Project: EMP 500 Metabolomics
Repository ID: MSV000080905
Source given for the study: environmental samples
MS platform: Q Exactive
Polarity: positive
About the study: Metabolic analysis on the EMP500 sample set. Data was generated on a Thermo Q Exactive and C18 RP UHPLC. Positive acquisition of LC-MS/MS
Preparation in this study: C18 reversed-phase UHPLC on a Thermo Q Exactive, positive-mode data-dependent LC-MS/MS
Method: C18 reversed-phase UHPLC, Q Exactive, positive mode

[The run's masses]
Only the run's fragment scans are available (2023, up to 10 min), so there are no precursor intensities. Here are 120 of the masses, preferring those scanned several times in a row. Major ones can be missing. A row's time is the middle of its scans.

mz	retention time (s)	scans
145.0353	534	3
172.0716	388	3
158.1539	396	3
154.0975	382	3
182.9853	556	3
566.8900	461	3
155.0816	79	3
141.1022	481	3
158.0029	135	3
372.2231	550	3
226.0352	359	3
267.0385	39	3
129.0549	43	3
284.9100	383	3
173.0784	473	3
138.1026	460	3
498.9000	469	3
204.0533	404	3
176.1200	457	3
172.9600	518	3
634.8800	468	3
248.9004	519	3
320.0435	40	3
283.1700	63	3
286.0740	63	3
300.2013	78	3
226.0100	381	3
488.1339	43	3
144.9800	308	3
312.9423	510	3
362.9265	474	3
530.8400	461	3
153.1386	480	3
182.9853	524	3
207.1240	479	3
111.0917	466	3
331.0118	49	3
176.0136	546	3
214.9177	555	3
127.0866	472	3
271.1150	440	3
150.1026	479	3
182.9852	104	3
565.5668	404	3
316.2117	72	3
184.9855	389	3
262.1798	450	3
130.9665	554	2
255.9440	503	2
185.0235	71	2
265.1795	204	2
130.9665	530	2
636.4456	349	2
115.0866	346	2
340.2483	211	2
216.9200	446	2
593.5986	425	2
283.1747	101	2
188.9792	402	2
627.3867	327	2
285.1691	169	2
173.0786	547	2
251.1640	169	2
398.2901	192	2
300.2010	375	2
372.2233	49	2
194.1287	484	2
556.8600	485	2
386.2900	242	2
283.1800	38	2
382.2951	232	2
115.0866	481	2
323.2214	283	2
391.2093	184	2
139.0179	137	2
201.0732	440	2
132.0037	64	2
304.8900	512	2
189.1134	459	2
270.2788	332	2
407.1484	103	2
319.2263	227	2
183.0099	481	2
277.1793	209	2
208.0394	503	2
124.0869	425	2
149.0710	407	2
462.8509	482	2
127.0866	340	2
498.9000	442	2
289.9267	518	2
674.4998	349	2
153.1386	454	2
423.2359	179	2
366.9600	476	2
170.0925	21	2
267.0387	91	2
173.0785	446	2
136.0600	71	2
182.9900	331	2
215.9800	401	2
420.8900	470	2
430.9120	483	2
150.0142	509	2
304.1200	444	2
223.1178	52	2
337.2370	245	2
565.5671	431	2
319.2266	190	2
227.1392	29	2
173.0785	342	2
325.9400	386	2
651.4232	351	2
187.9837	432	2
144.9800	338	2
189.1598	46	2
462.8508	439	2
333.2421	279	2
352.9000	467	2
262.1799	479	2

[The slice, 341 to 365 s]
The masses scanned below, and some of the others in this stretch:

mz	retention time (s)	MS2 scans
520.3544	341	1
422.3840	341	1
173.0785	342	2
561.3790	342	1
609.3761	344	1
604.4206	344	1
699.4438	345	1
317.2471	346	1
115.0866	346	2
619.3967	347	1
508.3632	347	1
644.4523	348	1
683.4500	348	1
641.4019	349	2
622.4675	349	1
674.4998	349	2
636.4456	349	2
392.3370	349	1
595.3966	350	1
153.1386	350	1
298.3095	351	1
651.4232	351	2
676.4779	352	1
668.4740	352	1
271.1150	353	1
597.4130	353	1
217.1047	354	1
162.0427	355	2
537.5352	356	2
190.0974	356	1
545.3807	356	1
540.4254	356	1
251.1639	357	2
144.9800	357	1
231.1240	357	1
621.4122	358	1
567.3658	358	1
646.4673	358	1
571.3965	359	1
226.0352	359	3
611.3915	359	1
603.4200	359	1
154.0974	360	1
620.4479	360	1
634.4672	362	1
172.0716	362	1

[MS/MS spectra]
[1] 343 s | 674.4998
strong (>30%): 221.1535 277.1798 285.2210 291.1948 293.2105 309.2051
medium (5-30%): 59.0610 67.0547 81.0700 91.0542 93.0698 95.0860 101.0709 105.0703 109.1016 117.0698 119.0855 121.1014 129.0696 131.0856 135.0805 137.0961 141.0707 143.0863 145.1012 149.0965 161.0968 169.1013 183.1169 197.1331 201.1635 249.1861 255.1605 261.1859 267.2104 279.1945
Small ions: 145.1012 C11H13+, 131.0856 C10H11+, 119.0855 C9H11+, 117.0698 C9H9+. Formula candidates: C40H68NO7+ 0.57.

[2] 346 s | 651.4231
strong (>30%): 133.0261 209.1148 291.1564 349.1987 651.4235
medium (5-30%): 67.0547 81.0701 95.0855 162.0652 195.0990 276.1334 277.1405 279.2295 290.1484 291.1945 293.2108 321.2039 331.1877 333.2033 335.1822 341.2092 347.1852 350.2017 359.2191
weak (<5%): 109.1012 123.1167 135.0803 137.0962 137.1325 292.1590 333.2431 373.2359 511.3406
Small ions: 95.0855 C7H11+, 81.0701 C6H9+, 67.0547 C5H7+. Formula candidates: C38H60NaO7+ 0.08.

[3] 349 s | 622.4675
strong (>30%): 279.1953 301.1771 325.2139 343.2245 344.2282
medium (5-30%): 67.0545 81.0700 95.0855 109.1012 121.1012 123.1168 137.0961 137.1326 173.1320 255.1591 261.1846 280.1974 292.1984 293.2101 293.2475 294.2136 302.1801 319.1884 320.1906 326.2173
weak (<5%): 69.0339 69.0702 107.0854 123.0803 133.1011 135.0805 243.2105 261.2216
Peaks explained: 279.1953 C17H27O3+, 95.0855 C7H11+. Tentative composition C36H64NO7+.

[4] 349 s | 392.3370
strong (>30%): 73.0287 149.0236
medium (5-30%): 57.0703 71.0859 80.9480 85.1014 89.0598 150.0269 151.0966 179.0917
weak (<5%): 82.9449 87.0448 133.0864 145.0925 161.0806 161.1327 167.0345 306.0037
Peaks explained: 151.0966 C6H15O4+, 73.0287 C3H5O2+, 57.0703 C4H9+. Likely formula C21H42O5 ([M+NH4]+, ion C21H46NO5+). (p = 0.78).
Ranked candidates for C21H42O5 [M+NH4]+: CCCCCCCCCCCCCCOCCOCCOCCOC=O (in silico) 19%; other 81%

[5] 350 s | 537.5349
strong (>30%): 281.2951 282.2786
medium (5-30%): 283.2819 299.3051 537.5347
Assigned product ions: 299.3051 C18H39N2O+, 282.2786 C18H36NO+, 281.2951 C18H37N2+. Tentatively N-[2-(hexadecanoylamino)ethyl]hexadecanamide, CCCCCCCCCCCCCCCC(=O)NCCNC(=O)CCCCCCCCCCCCCCC or a related isomer (C34H68N2O2, [M+H]+). (p = 0.68) Class: Fatty Acyls.

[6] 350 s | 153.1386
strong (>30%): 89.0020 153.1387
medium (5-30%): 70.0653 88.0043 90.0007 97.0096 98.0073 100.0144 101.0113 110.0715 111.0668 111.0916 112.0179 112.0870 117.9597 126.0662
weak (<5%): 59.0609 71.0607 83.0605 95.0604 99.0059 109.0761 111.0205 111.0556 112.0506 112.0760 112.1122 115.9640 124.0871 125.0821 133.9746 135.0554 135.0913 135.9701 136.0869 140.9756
Neutral losses: C3H6 to 111.0916. Tentative composition C9H17N2+. This scan alone may not settle the call.

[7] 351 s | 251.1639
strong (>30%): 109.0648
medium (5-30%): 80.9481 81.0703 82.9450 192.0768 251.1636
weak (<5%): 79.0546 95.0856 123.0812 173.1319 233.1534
Fragments: 109.0648 C7H9O+, 95.0856 C7H11+, 81.0703 C6H9+. Likely formula C15H22O3 ([M+H]+, ion C15H23O3+). (p = 0.71)

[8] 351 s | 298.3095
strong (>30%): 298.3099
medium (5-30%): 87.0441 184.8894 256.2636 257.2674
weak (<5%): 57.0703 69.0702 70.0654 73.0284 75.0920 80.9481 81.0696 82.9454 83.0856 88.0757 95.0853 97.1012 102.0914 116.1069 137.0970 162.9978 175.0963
Neutral losses: C3H6 to 256.2636. Fragments: 256.2636 C16H34NO+, 102.0914 C5H12NO+. Likely formula C19H39NO ([M+H]+, ion C19H40NO+).

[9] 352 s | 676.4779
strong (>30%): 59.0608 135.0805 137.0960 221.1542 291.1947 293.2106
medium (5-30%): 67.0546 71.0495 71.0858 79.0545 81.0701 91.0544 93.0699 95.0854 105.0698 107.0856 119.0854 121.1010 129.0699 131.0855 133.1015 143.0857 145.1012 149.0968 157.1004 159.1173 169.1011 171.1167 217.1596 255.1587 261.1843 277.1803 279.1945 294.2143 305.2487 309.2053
Small ions: 145.1012 C11H13+, 131.0855 C10H11+, 121.1010 C9H13+, 93.0699 C7H9+, 59.0608 C2H7N2+.

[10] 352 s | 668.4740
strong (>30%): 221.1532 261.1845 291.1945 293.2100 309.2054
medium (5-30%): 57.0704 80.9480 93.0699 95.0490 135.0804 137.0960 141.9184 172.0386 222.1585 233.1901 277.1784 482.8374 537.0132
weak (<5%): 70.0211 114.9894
Formula candidates: C37H66NO9+ 0.54. Assuming C37H66NO9+: fragments: 261.1845 C17H25O2+, 221.1532 C14H21O2+.

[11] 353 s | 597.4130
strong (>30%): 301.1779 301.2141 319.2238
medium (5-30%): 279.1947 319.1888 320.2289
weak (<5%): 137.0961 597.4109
Fragment formulas: 319.2238 C18H32NaO3+, 301.2141 C18H30NaO2+. Tentative composition C35H58NaO6+. (p = 0.68)

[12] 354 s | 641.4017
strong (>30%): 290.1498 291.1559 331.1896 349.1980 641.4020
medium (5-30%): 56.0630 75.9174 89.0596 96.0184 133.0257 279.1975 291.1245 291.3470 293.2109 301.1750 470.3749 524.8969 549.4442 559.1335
Assigned ions: 349.1980 C18H30NaO5+, 291.1559 C15H24NaO4+, 291.1245 C16H19O5+, 133.0257 C6H6NaO2+. Tentative composition C36H58NaO8+. (p = 0.61)

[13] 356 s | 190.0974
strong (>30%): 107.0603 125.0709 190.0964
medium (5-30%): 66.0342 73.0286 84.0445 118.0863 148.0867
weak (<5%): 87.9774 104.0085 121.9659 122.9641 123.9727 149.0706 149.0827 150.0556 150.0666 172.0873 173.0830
Neutral losses: H2O to 172.0873, C2H2O to 148.0867. Peaks explained: 148.0867 C8H10N3+, 125.0709 C6H9N2O+, 107.0603 C6H7N2+, 84.0445 C4H6NO+. Likely formula C10H11N3O ([M+H]+, ion C10H12N3O+). (p = 0.71).
Ranked candidates for C10H11N3O [M+H]+: Cc1cc(C)n2c(=O)cc(C)nc2n1 (in silico) 12%; other 88%

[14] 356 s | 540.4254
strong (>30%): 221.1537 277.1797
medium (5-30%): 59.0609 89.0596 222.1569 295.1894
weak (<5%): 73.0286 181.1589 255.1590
Small ions: 89.0596 C4H9O2+, 59.0609 C2H7N2+.

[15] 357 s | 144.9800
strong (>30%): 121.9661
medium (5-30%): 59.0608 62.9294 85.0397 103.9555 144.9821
Likely inorganic or metal-containing ion. This scan alone may not settle the call. (p = 0.74)

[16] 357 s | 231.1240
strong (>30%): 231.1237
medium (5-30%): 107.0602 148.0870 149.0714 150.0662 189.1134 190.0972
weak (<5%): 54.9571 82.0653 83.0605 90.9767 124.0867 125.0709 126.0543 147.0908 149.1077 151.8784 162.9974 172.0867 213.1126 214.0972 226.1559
Assigned ions: 190.0972 C10H12N3O+, 150.0662 C7H8N3O+, 148.0870 C8H10N3+. The ion is C12H15N4O+. (p = 1.00)

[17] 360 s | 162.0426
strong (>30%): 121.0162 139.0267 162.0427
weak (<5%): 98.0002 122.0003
Likely calcium adduct ion: CaC2H10N4O2+. (p = 0.67)

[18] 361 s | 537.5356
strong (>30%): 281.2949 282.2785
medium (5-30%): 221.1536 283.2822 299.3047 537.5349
Fragment formulas: 299.3047 C18H39N2O+, 282.2785 C18H36NO+, 281.2949 C18H37N2+. Tentatively N-[2-(hexadecanoylamino)ethyl]hexadecanamide, CCCCCCCCCCCCCCCC(=O)NCCNC(=O)CCCCCCCCCCCCCCC or a related isomer (C34H68N2O2, [M+H]+). (p = 0.68) Class: Fatty Acyls.

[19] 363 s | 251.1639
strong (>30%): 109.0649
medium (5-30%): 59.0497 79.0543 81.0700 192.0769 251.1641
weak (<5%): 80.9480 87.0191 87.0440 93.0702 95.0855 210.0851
Peaks explained: 109.0649 C7H9O+, 81.0700 C6H9+, 79.0543 C6H7+, 59.0497 C3H7O+. Likely formula C15H22O3 ([M+H]+, ion C15H23O3+). (p = 0.70)

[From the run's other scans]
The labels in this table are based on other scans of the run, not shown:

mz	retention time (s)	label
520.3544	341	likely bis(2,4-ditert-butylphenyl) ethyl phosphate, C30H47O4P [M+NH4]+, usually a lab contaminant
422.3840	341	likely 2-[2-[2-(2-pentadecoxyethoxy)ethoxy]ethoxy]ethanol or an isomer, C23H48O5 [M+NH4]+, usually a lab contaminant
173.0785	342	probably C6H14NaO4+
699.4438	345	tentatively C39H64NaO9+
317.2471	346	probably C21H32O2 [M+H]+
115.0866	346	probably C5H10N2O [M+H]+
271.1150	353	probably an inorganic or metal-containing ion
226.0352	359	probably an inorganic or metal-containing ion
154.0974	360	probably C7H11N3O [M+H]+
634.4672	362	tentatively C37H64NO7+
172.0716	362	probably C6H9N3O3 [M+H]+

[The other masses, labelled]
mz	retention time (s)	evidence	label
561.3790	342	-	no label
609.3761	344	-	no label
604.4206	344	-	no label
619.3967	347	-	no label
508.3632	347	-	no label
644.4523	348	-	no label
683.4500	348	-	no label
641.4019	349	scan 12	tentatively C36H58NaO8+
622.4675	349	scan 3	tentatively C36H64NO7+
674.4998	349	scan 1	no label
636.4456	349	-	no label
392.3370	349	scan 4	probably C21H42O5 [M+NH4]+
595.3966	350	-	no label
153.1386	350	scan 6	tentatively C9H17N2+
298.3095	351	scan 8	probably C19H39NO [M+H]+
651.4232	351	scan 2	no label
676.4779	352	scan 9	no label
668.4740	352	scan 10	no label
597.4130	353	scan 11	tentatively C35H58NaO6+
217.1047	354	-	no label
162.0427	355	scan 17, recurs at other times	probably a calcium adduct ion (perhaps background, or a peak's tail)
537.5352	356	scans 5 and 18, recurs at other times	tentatively N-[2-(hexadecanoylamino)ethyl]hexadecanamide or an isomer, C34H68N2O2 [M+H]+, usually a lab contaminant (perhaps background, or a peak's tail)
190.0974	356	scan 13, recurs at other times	probably C10H11N3O [M+H]+ (perhaps background, or a peak's tail)
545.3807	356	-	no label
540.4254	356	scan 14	no label
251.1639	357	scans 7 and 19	probably C15H22O3 [M+H]+
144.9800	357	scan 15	probably an inorganic or metal-containing ion
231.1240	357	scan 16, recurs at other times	C12H15N4O+ (perhaps background, or a peak's tail)
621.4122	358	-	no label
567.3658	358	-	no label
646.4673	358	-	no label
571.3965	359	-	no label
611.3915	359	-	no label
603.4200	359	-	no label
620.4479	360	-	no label